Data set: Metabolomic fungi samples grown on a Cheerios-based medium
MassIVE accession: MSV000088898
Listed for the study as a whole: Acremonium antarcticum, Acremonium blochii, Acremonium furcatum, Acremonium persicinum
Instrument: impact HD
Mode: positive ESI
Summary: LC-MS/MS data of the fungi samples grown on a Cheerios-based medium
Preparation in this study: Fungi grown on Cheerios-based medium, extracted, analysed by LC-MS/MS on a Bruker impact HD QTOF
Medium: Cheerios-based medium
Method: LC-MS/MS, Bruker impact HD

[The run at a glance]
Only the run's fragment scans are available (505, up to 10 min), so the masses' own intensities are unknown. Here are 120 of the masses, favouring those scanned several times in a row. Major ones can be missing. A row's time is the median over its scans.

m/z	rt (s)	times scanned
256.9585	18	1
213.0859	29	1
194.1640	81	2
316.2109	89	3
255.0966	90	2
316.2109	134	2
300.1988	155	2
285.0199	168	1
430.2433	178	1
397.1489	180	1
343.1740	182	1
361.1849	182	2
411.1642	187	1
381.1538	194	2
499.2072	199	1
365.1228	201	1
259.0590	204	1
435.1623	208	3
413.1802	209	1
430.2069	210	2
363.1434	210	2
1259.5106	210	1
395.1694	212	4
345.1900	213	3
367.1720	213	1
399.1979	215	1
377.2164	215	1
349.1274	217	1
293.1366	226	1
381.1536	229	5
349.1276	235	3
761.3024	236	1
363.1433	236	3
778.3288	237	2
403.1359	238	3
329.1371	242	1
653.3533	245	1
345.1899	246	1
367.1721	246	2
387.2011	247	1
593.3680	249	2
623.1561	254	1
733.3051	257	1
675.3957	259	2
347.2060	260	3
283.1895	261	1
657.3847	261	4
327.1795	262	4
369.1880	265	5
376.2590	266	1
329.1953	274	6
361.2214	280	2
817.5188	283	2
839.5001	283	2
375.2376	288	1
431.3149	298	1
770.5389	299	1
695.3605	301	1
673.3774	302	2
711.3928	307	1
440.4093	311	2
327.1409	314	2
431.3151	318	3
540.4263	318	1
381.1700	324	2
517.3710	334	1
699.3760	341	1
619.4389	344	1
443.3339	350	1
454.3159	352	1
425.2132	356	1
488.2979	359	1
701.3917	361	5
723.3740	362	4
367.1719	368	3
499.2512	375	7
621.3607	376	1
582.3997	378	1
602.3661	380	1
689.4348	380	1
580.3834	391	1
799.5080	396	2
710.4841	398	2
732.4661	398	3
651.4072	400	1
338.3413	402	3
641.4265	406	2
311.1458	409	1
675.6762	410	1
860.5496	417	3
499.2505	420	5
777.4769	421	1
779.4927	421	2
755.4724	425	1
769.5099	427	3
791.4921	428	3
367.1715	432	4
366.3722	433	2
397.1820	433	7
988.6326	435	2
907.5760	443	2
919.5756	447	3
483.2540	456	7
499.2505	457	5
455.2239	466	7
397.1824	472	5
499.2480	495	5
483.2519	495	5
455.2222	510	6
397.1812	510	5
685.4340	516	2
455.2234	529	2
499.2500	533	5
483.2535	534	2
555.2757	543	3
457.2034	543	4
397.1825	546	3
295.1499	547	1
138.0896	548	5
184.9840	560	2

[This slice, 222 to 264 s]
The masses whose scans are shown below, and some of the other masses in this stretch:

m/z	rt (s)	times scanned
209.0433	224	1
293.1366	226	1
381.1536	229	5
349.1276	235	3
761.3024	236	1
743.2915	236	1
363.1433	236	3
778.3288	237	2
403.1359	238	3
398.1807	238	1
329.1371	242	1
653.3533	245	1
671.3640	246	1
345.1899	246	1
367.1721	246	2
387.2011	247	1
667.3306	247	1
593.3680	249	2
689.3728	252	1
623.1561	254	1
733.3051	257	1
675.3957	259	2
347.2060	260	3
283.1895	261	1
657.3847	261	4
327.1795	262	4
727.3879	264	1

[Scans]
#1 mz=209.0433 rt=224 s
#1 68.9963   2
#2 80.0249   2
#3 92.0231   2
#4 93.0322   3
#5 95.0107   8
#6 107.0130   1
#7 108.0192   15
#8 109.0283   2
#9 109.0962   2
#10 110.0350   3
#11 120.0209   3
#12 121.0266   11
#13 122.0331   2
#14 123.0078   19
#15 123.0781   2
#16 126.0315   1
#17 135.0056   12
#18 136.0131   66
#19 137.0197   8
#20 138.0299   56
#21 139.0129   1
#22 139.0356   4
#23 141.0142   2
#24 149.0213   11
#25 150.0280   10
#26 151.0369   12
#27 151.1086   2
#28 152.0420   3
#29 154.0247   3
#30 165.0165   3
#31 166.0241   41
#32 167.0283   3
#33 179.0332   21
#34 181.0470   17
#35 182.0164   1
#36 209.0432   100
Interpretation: Losses from the precursor: CO to 181.0470, CH2O to 179.0332, C2H4O2 to 149.0213.

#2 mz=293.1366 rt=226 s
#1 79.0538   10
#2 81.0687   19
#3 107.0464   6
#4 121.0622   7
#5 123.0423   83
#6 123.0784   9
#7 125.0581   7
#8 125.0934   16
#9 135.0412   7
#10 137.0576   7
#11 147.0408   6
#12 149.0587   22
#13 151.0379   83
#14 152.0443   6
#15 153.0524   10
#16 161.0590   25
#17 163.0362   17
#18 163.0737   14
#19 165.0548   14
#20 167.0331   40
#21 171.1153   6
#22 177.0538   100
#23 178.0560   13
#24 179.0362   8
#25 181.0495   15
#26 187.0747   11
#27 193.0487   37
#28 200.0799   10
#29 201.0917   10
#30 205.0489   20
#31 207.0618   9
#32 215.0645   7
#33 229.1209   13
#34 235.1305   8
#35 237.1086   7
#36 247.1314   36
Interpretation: Losses from the precursor: CH2O2 to 247.1314, CH2O2 + H2O to 229.1209. [M+H]+ of C16H20O5; a weak lead is curvularin, CC1CCCCCC(=O)c2c(O)cc(O)cc2CC(=O)O1 or something close to it. (p = 0.67).
Structure candidates for C16H20O5 [M+H]+, most likely first:
- curvularin, CC1CCCCCC(=O)c2c(O)cc(O)cc2CC(=O)O1: 0.46
- none of these: 0.54

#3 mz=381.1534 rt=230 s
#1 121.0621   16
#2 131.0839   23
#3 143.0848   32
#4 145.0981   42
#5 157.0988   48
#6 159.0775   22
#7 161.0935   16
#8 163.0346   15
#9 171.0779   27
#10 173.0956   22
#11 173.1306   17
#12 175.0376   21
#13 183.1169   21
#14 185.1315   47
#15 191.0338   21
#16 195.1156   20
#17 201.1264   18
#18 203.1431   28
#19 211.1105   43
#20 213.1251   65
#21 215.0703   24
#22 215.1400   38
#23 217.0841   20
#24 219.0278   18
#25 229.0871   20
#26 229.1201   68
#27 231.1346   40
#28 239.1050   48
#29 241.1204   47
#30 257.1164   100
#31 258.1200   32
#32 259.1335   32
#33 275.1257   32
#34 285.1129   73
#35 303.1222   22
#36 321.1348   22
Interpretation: C19H25O8+; most likely C19H24O8 as [M+H]+. No structure assigned. (p = 0.78)

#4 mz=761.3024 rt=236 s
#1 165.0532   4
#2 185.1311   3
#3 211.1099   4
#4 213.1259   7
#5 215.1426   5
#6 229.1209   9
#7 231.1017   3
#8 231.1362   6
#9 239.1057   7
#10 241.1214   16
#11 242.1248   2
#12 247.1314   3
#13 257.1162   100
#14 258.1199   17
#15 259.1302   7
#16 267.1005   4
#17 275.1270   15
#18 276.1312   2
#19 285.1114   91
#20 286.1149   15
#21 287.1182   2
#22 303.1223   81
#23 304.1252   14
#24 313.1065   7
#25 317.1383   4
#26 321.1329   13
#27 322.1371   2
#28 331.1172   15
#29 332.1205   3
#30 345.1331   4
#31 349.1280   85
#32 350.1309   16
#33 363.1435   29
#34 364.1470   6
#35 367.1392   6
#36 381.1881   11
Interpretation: Best ion formula, uncertain: C38H49O16+. (p = 0.70)

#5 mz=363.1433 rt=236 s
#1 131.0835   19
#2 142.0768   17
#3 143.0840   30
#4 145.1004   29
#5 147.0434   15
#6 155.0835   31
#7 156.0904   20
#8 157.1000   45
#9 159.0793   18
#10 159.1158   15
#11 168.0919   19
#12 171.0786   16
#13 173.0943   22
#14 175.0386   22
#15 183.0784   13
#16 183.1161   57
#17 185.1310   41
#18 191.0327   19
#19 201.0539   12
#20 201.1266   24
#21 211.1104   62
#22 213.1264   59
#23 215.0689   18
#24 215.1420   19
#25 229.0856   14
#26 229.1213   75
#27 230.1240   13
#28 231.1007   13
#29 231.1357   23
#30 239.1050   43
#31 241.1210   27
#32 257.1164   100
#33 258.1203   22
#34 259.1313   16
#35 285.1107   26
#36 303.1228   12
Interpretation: C19H23O7+; most likely C19H22O7 as [M+H]+. No structure assigned. (p = 0.93)

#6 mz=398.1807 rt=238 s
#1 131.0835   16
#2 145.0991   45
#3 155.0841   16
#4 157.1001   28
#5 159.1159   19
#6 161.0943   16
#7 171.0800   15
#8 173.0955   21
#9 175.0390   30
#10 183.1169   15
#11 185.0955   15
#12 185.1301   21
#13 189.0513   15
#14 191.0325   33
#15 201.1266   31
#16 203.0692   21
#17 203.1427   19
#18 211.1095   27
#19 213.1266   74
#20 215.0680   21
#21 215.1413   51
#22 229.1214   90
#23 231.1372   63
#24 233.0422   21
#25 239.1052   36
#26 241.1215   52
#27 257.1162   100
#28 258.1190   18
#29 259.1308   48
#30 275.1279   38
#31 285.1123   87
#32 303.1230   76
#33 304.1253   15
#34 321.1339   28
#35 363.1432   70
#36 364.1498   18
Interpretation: Losses from the precursor: H2O + NH3 to 363.1432. C19H28NO8+; most likely C19H24O8 as [M+NH4]+. No structure assigned. (p = 0.79)

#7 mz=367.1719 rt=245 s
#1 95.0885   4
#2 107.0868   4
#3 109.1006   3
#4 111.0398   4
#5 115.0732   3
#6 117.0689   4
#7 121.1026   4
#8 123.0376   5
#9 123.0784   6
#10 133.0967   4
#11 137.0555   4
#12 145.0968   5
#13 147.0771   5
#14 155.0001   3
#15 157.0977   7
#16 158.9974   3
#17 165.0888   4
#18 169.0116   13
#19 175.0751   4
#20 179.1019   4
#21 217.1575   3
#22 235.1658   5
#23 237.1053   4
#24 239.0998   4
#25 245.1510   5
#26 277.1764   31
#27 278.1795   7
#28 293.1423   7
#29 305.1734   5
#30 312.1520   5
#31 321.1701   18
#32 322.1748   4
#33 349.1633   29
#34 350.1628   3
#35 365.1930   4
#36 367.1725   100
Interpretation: Best ion formula, uncertain: C17H28NaO7+. A better scan would help confirm this. (p = 0.79)

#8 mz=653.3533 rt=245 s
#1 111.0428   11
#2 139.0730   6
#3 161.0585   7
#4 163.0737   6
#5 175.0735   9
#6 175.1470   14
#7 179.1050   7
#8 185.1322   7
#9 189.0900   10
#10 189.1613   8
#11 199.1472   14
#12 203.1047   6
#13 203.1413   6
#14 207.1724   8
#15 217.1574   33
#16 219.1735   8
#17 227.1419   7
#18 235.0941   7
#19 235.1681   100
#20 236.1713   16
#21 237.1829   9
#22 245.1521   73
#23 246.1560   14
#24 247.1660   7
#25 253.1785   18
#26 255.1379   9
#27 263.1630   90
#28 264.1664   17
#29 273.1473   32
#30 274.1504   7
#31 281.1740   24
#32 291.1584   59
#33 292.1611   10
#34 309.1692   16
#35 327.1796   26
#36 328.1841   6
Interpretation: Ion formula C34H53O12+; adduct and structure open. (p = 0.99)

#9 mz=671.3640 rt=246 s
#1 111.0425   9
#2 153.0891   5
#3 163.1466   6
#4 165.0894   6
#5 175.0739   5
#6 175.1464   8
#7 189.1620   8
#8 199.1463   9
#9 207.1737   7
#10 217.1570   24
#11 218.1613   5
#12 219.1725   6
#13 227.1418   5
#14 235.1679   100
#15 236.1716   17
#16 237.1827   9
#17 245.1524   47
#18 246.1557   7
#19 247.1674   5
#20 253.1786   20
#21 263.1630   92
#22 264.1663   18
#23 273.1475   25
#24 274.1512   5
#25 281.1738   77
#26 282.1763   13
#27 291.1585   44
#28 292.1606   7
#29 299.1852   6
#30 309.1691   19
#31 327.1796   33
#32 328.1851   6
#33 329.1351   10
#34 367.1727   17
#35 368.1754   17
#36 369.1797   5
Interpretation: Best ion formula, uncertain: C34H55O13+. Another ion of the same compound would help confirm this. (p = 0.71)

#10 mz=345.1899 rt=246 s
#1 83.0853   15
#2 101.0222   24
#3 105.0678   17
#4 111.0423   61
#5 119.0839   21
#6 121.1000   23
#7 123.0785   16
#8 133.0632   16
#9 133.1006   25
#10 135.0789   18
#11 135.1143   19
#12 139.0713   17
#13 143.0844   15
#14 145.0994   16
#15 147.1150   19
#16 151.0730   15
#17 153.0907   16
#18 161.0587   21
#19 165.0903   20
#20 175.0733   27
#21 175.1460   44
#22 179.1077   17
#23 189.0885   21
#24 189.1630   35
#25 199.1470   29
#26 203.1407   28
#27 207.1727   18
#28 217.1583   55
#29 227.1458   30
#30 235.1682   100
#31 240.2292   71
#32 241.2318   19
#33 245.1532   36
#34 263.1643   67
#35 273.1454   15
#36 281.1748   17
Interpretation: C17H29O7+; most likely C17H28O7 as [M+H]+. No structure assigned. (p = 0.95).
Structure candidates for C17H28O7 [M+H]+, most likely first:
- 3-hydroxytetradec-13-ene-1,3,4-tricarboxylic acid, C=CCCCCCCCCC(C(=O)O)C(O)(CCC(=O)O)C(=O)O: 0.10
- O=C1CCC(C(=O)O)(C(CCCCCCCCCCO)C(=O)O)O1: 0.06
- O=C(O)CCCCCCCCCCC(=O)CC(CC(=O)O)C(=O)O (in silico): 0.03
- none of these: 0.81

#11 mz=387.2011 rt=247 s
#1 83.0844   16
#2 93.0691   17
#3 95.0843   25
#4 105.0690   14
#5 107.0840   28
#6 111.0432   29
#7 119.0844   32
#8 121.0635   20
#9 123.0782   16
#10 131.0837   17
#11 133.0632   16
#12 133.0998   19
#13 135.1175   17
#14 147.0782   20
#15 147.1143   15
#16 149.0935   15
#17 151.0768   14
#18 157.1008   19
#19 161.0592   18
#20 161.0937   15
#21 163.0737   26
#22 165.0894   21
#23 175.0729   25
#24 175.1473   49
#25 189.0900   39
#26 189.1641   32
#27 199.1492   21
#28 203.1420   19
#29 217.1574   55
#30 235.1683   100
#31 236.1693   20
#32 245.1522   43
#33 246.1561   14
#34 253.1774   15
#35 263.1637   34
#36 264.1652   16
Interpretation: Best ion formula, uncertain: C19H31O8+. (p = 0.57)

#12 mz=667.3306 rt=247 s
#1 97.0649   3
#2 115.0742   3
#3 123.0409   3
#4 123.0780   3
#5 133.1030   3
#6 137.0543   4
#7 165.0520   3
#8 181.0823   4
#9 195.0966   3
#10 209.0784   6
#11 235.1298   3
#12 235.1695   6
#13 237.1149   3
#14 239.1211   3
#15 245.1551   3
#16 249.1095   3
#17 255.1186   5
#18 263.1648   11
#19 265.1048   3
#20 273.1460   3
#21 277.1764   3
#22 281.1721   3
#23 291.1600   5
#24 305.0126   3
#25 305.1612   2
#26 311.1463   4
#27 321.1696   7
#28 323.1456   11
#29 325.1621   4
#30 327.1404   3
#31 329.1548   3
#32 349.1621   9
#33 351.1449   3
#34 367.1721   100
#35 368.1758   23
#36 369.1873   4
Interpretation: Best ion formula, uncertain: C32H52NaO13+. (p = 0.59)

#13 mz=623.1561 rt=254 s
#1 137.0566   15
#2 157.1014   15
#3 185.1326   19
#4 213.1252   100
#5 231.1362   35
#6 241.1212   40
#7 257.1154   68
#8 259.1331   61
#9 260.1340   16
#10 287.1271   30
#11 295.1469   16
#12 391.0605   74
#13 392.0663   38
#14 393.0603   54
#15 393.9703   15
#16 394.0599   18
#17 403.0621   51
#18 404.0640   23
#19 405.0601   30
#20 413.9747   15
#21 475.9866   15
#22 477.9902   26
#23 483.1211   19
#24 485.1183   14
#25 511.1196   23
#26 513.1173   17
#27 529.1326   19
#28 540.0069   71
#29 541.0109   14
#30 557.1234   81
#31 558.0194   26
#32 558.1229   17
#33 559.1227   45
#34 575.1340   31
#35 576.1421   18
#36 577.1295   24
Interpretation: Small ions: 157.1014 C12H13+. Ranked ion formulas (unconfirmed): C35H27O11+ 0.29.

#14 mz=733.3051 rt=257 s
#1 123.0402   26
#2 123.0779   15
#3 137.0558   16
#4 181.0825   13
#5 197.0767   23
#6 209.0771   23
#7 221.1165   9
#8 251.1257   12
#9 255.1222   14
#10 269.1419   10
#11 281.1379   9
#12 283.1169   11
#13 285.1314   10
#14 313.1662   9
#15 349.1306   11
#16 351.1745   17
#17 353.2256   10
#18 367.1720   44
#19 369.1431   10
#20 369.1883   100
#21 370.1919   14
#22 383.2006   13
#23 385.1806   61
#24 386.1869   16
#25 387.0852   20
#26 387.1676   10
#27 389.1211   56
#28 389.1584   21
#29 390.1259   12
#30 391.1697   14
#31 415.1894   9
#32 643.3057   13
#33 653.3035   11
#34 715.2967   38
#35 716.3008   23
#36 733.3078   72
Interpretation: Losses from the precursor: H2O to 715.2967. Ranked ion formulas (unconfirmed): C35H50NaO15+ 0.71. Top candidate: [M+Na]+ of C35H50O15.

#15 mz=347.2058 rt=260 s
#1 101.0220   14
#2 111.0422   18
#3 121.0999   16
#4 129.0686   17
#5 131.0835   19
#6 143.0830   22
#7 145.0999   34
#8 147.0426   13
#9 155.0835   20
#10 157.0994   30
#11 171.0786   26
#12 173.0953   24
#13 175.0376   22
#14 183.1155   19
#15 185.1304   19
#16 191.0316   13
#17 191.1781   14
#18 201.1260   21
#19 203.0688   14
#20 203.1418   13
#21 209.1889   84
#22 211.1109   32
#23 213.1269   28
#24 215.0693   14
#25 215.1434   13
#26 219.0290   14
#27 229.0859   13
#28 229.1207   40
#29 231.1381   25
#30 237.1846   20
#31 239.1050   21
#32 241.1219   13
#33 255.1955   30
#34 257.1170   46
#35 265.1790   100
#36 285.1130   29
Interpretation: [M+H]+ of C17H30O7; a weak lead is 3-Hydroxytetradecane-1,3,4-tricarboxylate, CCCCCCCCCCC(C(=O)O)C(O)(CCC(=O)O)C(=O)O or something close to it. Another ion of the same compound would help confirm this. (p = 0.55)

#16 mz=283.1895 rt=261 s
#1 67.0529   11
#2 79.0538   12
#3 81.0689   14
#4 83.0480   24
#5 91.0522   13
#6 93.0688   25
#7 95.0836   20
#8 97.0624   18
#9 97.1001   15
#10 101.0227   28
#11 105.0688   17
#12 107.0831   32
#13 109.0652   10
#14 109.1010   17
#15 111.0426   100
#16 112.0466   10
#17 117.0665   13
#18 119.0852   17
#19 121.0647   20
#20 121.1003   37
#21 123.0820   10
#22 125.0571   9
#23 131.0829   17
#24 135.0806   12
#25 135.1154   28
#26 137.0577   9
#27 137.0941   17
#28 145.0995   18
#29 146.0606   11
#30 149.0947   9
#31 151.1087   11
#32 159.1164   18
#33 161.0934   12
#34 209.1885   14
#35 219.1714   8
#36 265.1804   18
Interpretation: Losses from the precursor: C2H2O3 to 209.1885. C16H27O4+; most likely C16H26O4 as [M+H]+. No structure assigned. (p = 0.82)

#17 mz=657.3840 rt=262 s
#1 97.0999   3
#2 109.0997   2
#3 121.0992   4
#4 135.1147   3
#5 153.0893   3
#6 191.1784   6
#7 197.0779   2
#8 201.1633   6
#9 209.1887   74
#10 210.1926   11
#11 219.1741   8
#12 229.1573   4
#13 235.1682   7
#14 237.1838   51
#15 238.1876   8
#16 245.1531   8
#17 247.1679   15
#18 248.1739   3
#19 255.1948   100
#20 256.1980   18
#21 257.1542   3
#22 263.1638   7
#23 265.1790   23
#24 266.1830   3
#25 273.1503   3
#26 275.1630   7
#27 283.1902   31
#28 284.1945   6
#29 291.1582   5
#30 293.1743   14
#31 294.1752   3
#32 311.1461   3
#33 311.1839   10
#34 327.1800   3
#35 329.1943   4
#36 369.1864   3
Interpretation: Ion formula C34H57O12+; adduct and structure open. (p = 0.93)

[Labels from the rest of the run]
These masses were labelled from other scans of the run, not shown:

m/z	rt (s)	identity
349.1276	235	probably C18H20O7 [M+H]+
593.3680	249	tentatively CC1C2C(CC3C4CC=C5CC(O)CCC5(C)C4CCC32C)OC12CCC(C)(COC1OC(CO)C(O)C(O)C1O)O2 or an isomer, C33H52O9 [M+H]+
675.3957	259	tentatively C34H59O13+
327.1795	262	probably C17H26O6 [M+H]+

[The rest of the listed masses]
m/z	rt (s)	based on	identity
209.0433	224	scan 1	unlabelled
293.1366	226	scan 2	tentatively curvularin or an isomer, C16H20O5 [M+H]+
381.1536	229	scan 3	probably C19H24O8 [M+H]+
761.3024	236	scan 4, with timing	probably [2M+H]+ of the molecule that gives 398.1807 (C19H24O8)
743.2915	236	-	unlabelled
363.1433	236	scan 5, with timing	probably [M+H-H2O]+ of the molecule that gives 398.1807 (C19H24O8)
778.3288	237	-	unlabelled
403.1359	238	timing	probably [M+Na]+ of the molecule that gives 398.1807 (C19H24O8)
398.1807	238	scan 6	probably C19H24O8 [M+NH4]+
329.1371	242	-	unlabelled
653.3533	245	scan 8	C34H53O12+
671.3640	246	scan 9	tentatively C34H55O13+
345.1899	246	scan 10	probably C17H28O7 [M+H]+
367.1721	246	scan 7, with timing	probably [M+Na]+ of the molecule that gives 345.1899 (C17H28O7)
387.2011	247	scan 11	tentatively C19H31O8+
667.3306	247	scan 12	tentatively C32H52NaO13+
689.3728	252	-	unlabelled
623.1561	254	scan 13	unlabelled
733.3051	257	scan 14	unlabelled
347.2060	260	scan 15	tentatively 3-Hydroxytetradecane-1,3,4-tricarboxylate or an isomer, C17H30O7 [M+H]+
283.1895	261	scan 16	probably C16H26O4 [M+H]+
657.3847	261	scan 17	C34H57O12+
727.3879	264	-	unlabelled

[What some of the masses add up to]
- At 238 s, 4 masses probably come from one molecule, C19H24O8: 398.1807 [M+NH4]+, 403.1359 [M+Na]+, 363.1433 [M+H-H2O]+ and 761.3024 [2M+H]+.
- At 246 s, 2 masses probably come from one molecule, C17H28O7: 345.1899 [M+H]+ and 367.1721 [M+Na]+.